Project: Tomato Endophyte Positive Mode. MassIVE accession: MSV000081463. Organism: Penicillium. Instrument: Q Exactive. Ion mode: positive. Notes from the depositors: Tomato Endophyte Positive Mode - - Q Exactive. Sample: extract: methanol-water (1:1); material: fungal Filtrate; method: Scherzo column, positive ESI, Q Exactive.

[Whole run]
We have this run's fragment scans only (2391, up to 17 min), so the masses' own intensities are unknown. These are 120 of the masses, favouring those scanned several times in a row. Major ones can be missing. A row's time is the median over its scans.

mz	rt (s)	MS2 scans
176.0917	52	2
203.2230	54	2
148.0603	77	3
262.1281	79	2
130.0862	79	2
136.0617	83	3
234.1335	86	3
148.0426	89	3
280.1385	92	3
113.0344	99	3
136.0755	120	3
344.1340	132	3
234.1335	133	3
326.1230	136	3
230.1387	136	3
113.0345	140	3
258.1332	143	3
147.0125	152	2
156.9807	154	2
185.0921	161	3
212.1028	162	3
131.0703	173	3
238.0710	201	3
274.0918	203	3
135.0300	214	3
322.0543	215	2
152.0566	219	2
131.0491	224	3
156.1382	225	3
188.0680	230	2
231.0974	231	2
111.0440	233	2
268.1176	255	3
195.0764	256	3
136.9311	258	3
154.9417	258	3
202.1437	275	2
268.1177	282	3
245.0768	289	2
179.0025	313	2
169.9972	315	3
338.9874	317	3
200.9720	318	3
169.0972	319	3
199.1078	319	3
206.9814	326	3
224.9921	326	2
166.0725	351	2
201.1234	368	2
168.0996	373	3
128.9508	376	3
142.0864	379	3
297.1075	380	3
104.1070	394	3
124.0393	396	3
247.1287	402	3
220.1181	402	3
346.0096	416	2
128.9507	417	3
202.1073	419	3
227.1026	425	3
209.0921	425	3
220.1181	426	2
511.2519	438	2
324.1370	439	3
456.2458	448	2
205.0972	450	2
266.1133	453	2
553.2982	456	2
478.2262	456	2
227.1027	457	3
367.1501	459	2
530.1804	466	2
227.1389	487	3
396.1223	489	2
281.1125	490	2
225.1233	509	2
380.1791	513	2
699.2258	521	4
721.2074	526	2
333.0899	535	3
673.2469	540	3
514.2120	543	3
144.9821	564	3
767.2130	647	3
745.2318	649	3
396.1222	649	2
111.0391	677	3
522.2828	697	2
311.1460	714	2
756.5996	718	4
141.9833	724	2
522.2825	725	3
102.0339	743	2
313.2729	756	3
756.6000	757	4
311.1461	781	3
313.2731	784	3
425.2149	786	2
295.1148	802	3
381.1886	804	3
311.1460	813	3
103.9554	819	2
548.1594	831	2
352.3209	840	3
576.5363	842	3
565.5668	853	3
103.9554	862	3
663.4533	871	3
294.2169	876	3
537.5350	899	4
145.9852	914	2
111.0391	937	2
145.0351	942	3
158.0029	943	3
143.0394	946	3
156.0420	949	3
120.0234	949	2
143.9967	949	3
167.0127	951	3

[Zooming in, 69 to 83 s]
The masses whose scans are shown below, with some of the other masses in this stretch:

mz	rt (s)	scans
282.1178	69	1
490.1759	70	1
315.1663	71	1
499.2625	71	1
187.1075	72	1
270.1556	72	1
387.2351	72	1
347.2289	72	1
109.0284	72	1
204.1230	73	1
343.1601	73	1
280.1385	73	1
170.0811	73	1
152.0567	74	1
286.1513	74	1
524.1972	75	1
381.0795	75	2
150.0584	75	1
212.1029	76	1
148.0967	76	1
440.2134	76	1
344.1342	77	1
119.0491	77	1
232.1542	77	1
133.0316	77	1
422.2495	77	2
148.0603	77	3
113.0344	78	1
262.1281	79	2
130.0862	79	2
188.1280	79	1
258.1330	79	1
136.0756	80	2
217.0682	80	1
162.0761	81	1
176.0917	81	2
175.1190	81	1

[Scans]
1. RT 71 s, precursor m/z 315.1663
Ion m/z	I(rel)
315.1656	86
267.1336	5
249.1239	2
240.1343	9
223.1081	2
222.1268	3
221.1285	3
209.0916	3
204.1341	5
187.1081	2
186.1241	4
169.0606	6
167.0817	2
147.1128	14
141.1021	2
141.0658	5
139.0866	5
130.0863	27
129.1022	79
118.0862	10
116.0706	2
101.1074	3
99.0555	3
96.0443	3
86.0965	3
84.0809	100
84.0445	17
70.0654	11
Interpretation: Likely formula C13H22N4O5 ([M+H]+, ion C13H23N4O5+).
Annotated peaks:
  70.0654 = C4H8N+
  84.0445 = C4H6NO+
  84.0809 = C5H10N+
  118.0862 = C5H12NO2+
  129.1022 = C6H13N2O+
  130.0863 = C6H12NO2+
  139.0866 = C7H11N2O+
  141.0658 = C6H9N2O2+
  147.1128 = C6H15N2O2+
  169.0606 = C7H9N2O3+
  204.1341 = C8H18N3O3+
  240.1343 = C11H18N3O3+ (loss of C2H5NO2)
  315.1656 = C13H23N4O5+ precursor
Structure candidates for C13H22N4O5 [M+H]+, most likely first:
  PyroGlu-Gly-Lys, NCCCCC(NC(=O)CNC(=O)C1CCC(=O)N1)C(=O)O: 0.30
  something else: 0.70

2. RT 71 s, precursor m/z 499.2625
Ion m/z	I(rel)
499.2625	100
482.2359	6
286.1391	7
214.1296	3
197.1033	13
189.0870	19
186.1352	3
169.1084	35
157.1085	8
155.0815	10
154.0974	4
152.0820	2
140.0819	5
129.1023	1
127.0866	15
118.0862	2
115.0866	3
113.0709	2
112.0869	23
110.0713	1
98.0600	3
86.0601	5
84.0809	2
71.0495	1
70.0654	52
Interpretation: Likely formula C20H34N8O7 ([M+H]+, ion C20H35N8O7+). Likely class: Polypeptides.
Annotated peaks:
  70.0654 = C4H8N+
  84.0809 = C5H10N+
  86.0601 = C4H8NO+
  98.0600 = C5H8NO+
  112.0869 = C5H10N3+
  115.0866 = C5H11N2O+
  118.0862 = C5H12NO2+
  127.0866 = C6H11N2O+
  140.0819 = C6H10N3O+
  154.0974 = C7H12N3O+
  155.0815 = C7H11N2O2+
  157.1085 = C6H13N4O+
  169.1084 = C7H13N4O+
  186.1352 = C7H16N5O+
  189.0870 = C7H13N2O4+
  197.1033 = C8H13N4O2+
  214.1296 = C8H16N5O2+
  286.1391 = C12H20N3O5+
  482.2359 = C20H32N7O7+ (loss of NH3)
  499.2625 = C20H35N8O7+ precursor
Structure candidates for C20H34N8O7 [M+H]+, most likely first:
  N=C(N)NCCCC(N)C(=O)NCC(=O)N1CCCC1C(=O)N1CC(O)CC1C(=O)NCC(=O)O (in silico): 0.15
  something else: 0.85

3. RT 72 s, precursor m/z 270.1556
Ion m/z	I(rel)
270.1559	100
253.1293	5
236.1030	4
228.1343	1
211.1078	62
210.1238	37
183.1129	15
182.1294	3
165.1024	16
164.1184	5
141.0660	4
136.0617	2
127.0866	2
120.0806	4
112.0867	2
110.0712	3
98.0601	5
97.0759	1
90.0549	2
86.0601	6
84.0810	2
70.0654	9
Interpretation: The ion is C11H20N5O3+.
Annotated peaks:
  70.0654 = C4H8N+
  86.0601 = C4H8NO+
  98.0601 = C5H8NO+
  110.0712 = C5H8N3+
  120.0806 = C8H10N+
  141.0660 = C6H9N2O2+
  164.1184 = C9H14N3+
  165.1024 = C9H13N2O+
  182.1294 = C9H16N3O+ (loss of C2H4N2O2)
  183.1129 = C9H15N2O2+ (loss of C2H5N3O)
  210.1238 = C10H16N3O2+ (loss of CH4N2O)
  211.1078 = C10H15N2O3+ (loss of CH5N3)
  253.1293 = C11H17N4O3+ (loss of NH3)
  270.1559 = C11H20N5O3+ precursor

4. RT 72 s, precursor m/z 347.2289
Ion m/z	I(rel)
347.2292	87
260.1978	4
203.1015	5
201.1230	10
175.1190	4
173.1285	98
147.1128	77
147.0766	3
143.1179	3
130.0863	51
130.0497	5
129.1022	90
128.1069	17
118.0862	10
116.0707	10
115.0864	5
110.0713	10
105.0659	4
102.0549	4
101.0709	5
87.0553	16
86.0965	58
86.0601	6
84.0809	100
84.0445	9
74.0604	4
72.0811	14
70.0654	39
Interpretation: Likely formula C15H30N4O5 ([M+H]+, ion C15H31N4O5+).
Annotated peaks:
  70.0654 = C4H8N+
  72.0811 = C4H10N+
  84.0445 = C4H6NO+
  84.0809 = C5H10N+
  86.0601 = C4H8NO+
  86.0965 = C5H12N+
  87.0553 = C3H7N2O+
  101.0709 = C4H9N2O+
  102.0549 = C4H8NO2+
  110.0713 = C5H8N3+
  115.0864 = C5H11N2O+
  116.0707 = C5H10NO2+
  118.0862 = C5H12NO2+
  128.1069 = C7H14NO+
  129.1022 = C6H13N2O+
  130.0497 = C5H8NO3+
  130.0863 = C6H12NO2+
  147.1128 = C6H15N2O2+
  173.1285 = C8H17N2O2+
  201.1230 = C9H17N2O3+
  347.2292 = C15H31N4O5+ precursor
Structure candidates for C15H30N4O5 [M+H]+, most likely first:
  isoleucylseryllysine, CCC(C)C(N)C(=O)NC(CO)C(=O)NC(CCCCN)C(=O)O: 0.13
  Leu-Ser-Lys, CC(C)CC(N)C(=O)NC(CO)C(=O)NC(CCCCN)C(=O)O: 0.09
  serylisoleucyllysine, CCC(C)C(NC(=O)C(N)CO)C(=O)NC(CCCCN)C(=O)O: 0.06
  serylleucyllysine, CC(C)CC(NC(=O)C(N)CO)C(=O)NC(CCCCN)C(=O)O: 0.05
  something else: 0.67

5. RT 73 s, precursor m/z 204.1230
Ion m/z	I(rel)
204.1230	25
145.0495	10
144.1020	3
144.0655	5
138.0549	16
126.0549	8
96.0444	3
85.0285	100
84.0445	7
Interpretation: The ion is C9H18NO4+.
Annotated peaks:
  84.0445 = C4H6NO+
  85.0285 = C4H5O2+
  126.0549 = C6H8NO2+
  138.0549 = C7H8NO2+
  144.0655 = C6H10NO3+ (loss of C3H8O)
  145.0495 = C6H9O4+ (loss of C3H9N)
  204.1230 = C9H18NO4+ precursor

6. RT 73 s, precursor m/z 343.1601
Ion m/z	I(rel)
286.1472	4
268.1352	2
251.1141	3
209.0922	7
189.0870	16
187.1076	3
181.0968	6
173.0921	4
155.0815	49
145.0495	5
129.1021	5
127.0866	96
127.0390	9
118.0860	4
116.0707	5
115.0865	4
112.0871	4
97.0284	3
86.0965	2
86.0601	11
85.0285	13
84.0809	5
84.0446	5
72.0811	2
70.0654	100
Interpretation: Likely formula C14H22N4O6 ([M+H]+, ion C14H23N4O6+).
Annotated peaks:
  70.0654 = C4H8N+
  84.0446 = C4H6NO+
  84.0809 = C5H10N+
  85.0285 = C4H5O2+
  86.0601 = C4H8NO+
  112.0871 = C5H10N3+
  115.0865 = C5H11N2O+
  116.0707 = C5H10NO2+
  127.0390 = C6H7O3+
  127.0866 = C6H11N2O+
  129.1021 = C6H13N2O+
  145.0495 = C6H9O4+
  155.0815 = C7H11N2O2+
  173.0921 = C7H13N2O3+
  181.0968 = C9H13N2O2+
  189.0870 = C7H13N2O4+
  209.0922 = C10H13N2O3+
Structure candidates for C14H22N4O6 [M+H]+, most likely first:
  NCC(=O)N1CCCC1C(=O)N1CC(O)CC1C(=O)NCC(=O)O (in silico): 0.20
  something else: 0.80

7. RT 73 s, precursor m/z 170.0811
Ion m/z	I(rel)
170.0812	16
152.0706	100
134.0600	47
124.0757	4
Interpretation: pyridoxine, Cc1ncc(CO)c(CO)c1O; C8H11NO3, [M+H]+. No standard was run.
Annotated peaks:
  134.0600 = C8H8NO+ (loss of 2 H2O)
  152.0706 = C8H10NO2+ (loss of H2O)
  170.0812 = C8H12NO3+ precursor
Structure candidates for C8H11NO3 [M+H]+, most likely first:
  pyridoxine, Cc1ncc(CO)c(CO)c1O: 0.91
  something else: 0.09

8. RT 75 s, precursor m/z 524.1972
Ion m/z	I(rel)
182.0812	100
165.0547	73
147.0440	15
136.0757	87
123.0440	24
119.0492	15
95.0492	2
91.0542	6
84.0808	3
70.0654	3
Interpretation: Precursor ion composition C21H34NO14+; no structure assigned.
Annotated peaks:
  91.0542 = C7H7+
  119.0492 = C8H7O+
  123.0440 = C7H7O2+
  147.0440 = C9H7O2+
  165.0547 = C9H9O3+
  182.0812 = C9H12NO3+

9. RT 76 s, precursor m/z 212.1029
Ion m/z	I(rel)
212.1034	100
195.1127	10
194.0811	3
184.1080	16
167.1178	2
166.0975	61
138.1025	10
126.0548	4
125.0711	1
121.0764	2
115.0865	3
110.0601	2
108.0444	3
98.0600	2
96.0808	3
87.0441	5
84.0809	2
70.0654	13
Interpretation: The ion is C9H14N3O3+.
Annotated peaks:
  70.0654 = C4H8N+
  87.0441 = C4H7O2+
  96.0808 = C6H10N+
  108.0444 = C6H6NO+
  115.0865 = C5H11N2O+ (loss of C4H3NO2)
  126.0548 = C6H8NO2+ (loss of C3H6N2O)
  138.1025 = C7H12N3+ (loss of C2H2O3)
  166.0975 = C8H12N3O+ (loss of CH2O2)
  184.1080 = C8H14N3O2+ (loss of CO)
  212.1034 = C9H14N3O3+ precursor

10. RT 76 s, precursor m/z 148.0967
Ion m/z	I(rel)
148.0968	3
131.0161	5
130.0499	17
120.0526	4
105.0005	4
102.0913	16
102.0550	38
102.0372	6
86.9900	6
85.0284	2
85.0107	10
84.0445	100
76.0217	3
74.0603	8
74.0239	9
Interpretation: The ion is C6H14NO3+.
Annotated peaks:
  74.0239 = C2H4NO2+ (loss of C4H10O)
  74.0603 = C3H8NO+ (loss of C3H6O2)
  84.0445 = C4H6NO+
  102.0550 = C4H8NO2+ (loss of C2H6O)
  102.0913 = C5H12NO+ (loss of CH2O2)
  148.0968 = C6H14NO3+ precursor

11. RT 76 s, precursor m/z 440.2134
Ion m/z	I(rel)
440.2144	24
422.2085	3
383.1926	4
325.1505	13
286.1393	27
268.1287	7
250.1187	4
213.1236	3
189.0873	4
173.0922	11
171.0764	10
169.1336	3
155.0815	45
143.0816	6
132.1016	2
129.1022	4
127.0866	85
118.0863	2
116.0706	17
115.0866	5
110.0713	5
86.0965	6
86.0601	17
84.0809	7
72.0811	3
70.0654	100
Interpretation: Likely formula C19H29N5O7 ([M+H]+, ion C19H30N5O7+).
Annotated peaks:
  70.0654 = C4H8N+
  84.0809 = C5H10N+
  86.0601 = C4H8NO+
  86.0965 = C5H12N+
  110.0713 = C5H8N3+
  115.0866 = C5H11N2O+
  116.0706 = C5H10NO2+
  127.0866 = C6H11N2O+
  143.0816 = C6H11N2O2+
  155.0815 = C7H11N2O2+
  171.0764 = C7H11N2O3+
  173.0922 = C7H13N2O3+
  250.1187 = C12H16N3O3+
  268.1287 = C12H18N3O4+
  286.1393 = C12H20N3O5+
  325.1505 = C14H21N4O5+
  440.2144 = C19H30N5O7+ precursor
Structure candidates for C19H29N5O7 [M+H]+, most likely first:
  NCC(=O)N1CCCC1C(=O)N1CC(O)CC1C(=O)NCC(=O)N1CCCC1C(=O)O: 0.48
  something else: 0.52

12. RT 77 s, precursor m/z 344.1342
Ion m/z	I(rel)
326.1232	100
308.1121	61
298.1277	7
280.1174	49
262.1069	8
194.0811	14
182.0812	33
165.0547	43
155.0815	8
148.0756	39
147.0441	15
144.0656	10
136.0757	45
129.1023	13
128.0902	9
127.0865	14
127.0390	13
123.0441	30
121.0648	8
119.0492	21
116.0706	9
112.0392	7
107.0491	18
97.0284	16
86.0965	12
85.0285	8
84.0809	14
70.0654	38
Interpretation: [M+H]+ of C15H21NO8; probably N-Fructosyl tyrosine, O=C(O)C(Cc1ccc(O)cc1)NCC1(O)OC(CO)C(O)C1O or a near isomer.
Annotated peaks:
  70.0654 = C4H8N+
  84.0809 = C5H10N+
  85.0285 = C4H5O2+
  86.0965 = C5H12N+
  97.0284 = C5H5O2+
  107.0491 = C7H7O+
  112.0392 = C5H6NO2+
  116.0706 = C5H10NO2+
  119.0492 = C8H7O+
  121.0648 = C8H9O+
  123.0441 = C7H7O2+
  127.0390 = C6H7O3+
  136.0757 = C8H10NO+
  144.0656 = C6H10NO3+
  147.0441 = C9H7O2+
  148.0756 = C9H10NO+
  165.0547 = C9H9O3+
  182.0812 = C9H12NO3+
  194.0811 = C10H12NO3+
  262.1069 = C14H16NO4+
  280.1174 = C14H18NO5+ (loss of CH2O2 + H2O)
  298.1277 = C14H20NO6+ (loss of CH2O2)
  308.1121 = C15H18NO6+ (loss of 2 H2O)
  326.1232 = C15H20NO7+ (loss of H2O)
Structure candidates for C15H21NO8 [M+H]+, most likely first:
  N-Fructosyl tyrosine, O=C(O)C(Cc1ccc(O)cc1)NCC1(O)OC(CO)C(O)C1O: 0.39
  N-(1-deoxy-fructopyranos-1-yl)-tyrosine betaine, O=C(O)C(Cc1ccc(O)cc1)NCC1(O)OCC(O)C(O)C1O: 0.20
  O=C(O)C(Cc1ccc(O)cc1)NCC(=O)C(O)C(O)C(O)CO: 0.05
  O=CC(NC(Cc1ccc(O)cc1)C(=O)O)C(O)C(O)C(O)CO (in silico): 0.03
  something else: 0.33

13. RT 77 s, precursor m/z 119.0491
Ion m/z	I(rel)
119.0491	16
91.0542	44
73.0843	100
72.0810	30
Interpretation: Best ion formula, uncertain: C8H7O+. The call may need more than this one scan.

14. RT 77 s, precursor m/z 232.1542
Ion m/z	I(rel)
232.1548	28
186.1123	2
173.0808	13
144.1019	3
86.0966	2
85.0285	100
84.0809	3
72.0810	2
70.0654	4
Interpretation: Level 3: CAR 4:0 | C11H21NO4 | [M+H]+.
Annotated peaks:
  70.0654 = C4H8N+
  85.0285 = C4H5O2+
  173.0808 = C8H13O4+ (loss of C3H9N)
  232.1548 = C11H22NO4+ precursor

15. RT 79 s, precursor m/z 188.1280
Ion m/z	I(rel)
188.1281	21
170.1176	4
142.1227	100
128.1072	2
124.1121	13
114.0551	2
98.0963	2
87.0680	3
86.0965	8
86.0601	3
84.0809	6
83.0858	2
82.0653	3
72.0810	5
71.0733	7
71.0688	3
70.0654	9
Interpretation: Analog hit: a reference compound | CC(C)C(NCC(O)C(O)CO)C(=O)O | [M+H]+ | delta -34.0055 | -H2O2. 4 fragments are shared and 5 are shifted. That gives C9H17NO3 ([M+H]+). Probably H2O2 fewer; the site is not known. Treat the relationship as a lead only.
Annotated peaks:
  70.0654 = C4H8N+
  72.0810 = C4H10N+
  84.0809 = C5H10N+
  86.0965 = C5H12N+
  98.0963 = C6H12N+ (loss of C3H6O3)
  124.1121 = C8H14N+ (loss of CH2O2 + H2O)
  142.1227 = C8H16NO+ (loss of CH2O2)
  170.1176 = C9H16NO2+ (loss of H2O)
  188.1281 = C9H18NO3+ precursor

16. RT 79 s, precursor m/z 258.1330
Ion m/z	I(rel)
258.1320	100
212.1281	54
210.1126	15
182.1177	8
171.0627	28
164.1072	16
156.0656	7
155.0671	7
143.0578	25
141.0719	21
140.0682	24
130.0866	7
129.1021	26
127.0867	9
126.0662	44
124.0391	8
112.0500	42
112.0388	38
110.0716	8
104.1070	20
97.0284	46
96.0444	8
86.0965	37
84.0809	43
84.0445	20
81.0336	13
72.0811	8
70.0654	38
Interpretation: Precursor loses CH2O2 to 212.1281. Small ions: 164.1072 C10H14NO+, 156.0656 C7H10NO3+, 130.0866 C6H12NO2+, 129.1021 C6H13N2O+, 127.0867 C6H11N2O+, 126.0662 C5H8N3O+, 124.0391 C6H6NO2+, 112.0500 C4H6N3O+, 112.0388 C5H6NO2+, 110.0716 C5H8N3+, 104.1070 C5H14NO+, 97.0284 C5H5O2+, 96.0444 C5H6NO+, 86.0965 C5H12N+, 84.0809 C5H10N+, 84.0445 C4H6NO+, 81.0336 C5H5O+, 72.0811 C4H10N+, 70.0654 C4H8N+. Possible markers: 110.0716 (histidine immonium), 104.1070 (choline), 86.0965 (leucine or isoleucine immonium).

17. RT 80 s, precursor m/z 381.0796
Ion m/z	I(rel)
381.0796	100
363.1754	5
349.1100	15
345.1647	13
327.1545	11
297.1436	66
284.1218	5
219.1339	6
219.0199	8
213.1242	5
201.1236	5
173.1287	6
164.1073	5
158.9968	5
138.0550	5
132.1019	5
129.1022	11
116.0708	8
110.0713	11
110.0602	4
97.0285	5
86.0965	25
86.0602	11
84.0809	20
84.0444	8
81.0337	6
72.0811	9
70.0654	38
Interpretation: Small ions: 173.1287 C8H17N2O2+, 164.1073 C10H14NO+, 138.0550 C7H8NO2+, 132.1019 C6H14NO2+, 129.1022 C6H13N2O+, 116.0708 C5H10NO2+, 110.0713 C5H8N3+, 110.0602 C6H8NO+, 97.0285 C5H5O2+, 86.0965 C5H12N+, 86.0602 C4H8NO+, 84.0809 C5H10N+, 84.0444 C4H6NO+, 81.0337 C5H5O+, 72.0811 C4H10N+, 70.0654 C4H8N+. Possible markers: 110.0713 (histidine immonium), 86.0965 (leucine or isoleucine immonium), 84.0809 (lysine or pipecolate immonium).

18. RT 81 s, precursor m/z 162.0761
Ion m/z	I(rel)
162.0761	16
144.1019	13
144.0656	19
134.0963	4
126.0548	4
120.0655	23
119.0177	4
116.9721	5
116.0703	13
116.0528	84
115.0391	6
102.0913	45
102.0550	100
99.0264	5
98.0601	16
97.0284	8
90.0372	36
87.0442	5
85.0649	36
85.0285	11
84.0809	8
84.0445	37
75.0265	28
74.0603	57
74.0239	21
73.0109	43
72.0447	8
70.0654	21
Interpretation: Likely formula C6H11NO4 ([M+H]+, ion C6H12NO4+).
Annotated peaks:
  70.0654 = C4H8N+ (loss of C2H4O4)
  72.0447 = C3H6NO+ (loss of C3H6O3)
  74.0239 = C2H4NO2+ (loss of C4H8O2)
  74.0603 = C3H8NO+ (loss of C3H4O3)
  84.0445 = C4H6NO+ (loss of C2H6O3)
  84.0809 = C5H10N+ (loss of CH2O4)
  85.0285 = C4H5O2+ (loss of C2H7NO2)
  85.0649 = C5H9O+ (loss of CH3NO3)
  87.0442 = C4H7O2+ (loss of C2H5NO2)
  97.0284 = C5H5O2+
  98.0601 = C5H8NO+ (loss of CH2O2 + H2O)
  102.0550 = C4H8NO2+ (loss of C2H4O2)
  115.0391 = C5H7O3+ (loss of CH5NO)
  116.0703 = C5H10NO2+ (loss of CH2O2)
  120.0655 = C4H10NO3+ (loss of C2H2O)
  144.0656 = C6H10NO3+ (loss of H2O)
  162.0761 = C6H12NO4+ precursor
Structure candidates for C6H11NO4 [M+H]+, most likely first:
  N-acetyl-threonine, CC(=O)NC(C(=O)O)C(C)O: 0.18
  2-acetamido-4-hydroxybutanoic acid, CC(=O)NC(CCO)C(=O)O: 0.05
  O-Acetyl-L-homoserine, CC(=O)OCCC(N)C(=O)O: 0.04
  something else: 0.73

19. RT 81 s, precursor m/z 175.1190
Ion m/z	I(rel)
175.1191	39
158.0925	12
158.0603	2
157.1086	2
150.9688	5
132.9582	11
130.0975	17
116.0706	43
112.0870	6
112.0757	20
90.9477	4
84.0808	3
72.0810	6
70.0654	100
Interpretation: [M+H]+ of C6H14N4O2, probably Arginine, NC(N)=NCCCC(N)C(=O)O. Likely class: Carboxylic acids and derivatives.
Annotated peaks:
  70.0654 = C4H8N+
  72.0810 = C4H10N+
  112.0870 = C5H10N3+ (loss of CH5NO2)
  116.0706 = C5H10NO2+ (loss of CH5N3)
  130.0975 = C5H12N3O+ (loss of CH3NO)
  158.0925 = C6H12N3O2+ (loss of NH3)
  175.1191 = C6H15N4O2+ precursor
Structure candidates for C6H14N4O2 [M+H]+, most likely first:
  Arginine, NC(N)=NCCCC(N)C(=O)O: 0.82
  something else: 0.18

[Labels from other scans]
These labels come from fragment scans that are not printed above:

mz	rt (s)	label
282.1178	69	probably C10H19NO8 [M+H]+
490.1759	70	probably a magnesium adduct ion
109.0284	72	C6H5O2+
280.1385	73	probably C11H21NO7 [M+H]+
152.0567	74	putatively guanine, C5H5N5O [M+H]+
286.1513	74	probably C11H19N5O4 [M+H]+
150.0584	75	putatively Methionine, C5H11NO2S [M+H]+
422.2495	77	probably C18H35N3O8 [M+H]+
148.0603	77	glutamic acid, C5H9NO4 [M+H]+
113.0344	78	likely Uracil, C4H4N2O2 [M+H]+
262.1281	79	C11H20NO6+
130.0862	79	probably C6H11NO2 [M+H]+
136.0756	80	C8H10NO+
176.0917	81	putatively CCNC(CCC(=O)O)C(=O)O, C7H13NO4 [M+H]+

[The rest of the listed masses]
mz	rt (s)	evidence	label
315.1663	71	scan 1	probably C13H22N4O5 [M+H]+
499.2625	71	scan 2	probably C20H34N8O7 [M+H]+
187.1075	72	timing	probably [M+NH4]+ of the molecule that gives 170.0811 (pyridoxine)
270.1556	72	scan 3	C11H20N5O3+
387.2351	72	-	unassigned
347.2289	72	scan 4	probably C15H30N4O5 [M+H]+
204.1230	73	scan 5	C9H18NO4+
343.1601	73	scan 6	probably C14H22N4O6 [M+H]+
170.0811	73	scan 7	pyridoxine, C8H11NO3 [M+H]+
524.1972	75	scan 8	C21H34NO14+
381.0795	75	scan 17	unassigned
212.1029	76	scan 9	C9H14N3O3+
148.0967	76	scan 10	C6H14NO3+
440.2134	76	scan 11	probably C19H29N5O7 [M+H]+
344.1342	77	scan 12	likely N-Fructosyl tyrosine or an isomer, C15H21NO8 [M+H]+
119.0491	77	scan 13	tentatively C8H7O+
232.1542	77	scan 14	CAR 4:0, C11H21NO4 [M+H]+
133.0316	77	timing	probably [M+H-NH3]+ of the molecule that gives 150.0584 (putatively Methionine)
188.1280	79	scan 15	probably C9H17NO3 [M+H]+
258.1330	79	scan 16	unassigned
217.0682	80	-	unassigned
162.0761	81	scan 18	probably C6H11NO4 [M+H]+
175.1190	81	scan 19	likely Arginine, C6H14N4O2 [M+H]+

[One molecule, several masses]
- At 73 s, 2 masses probably come from one molecule, pyridoxine (C8H11NO3): 170.0811 [M+H]+ and 187.1075 [M+NH4]+.
- At 75 s, 2 masses probably come from one molecule, putatively Methionine (C5H11NO2S): 150.0584 [M+H]+ and 133.0316 [M+H-NH3]+.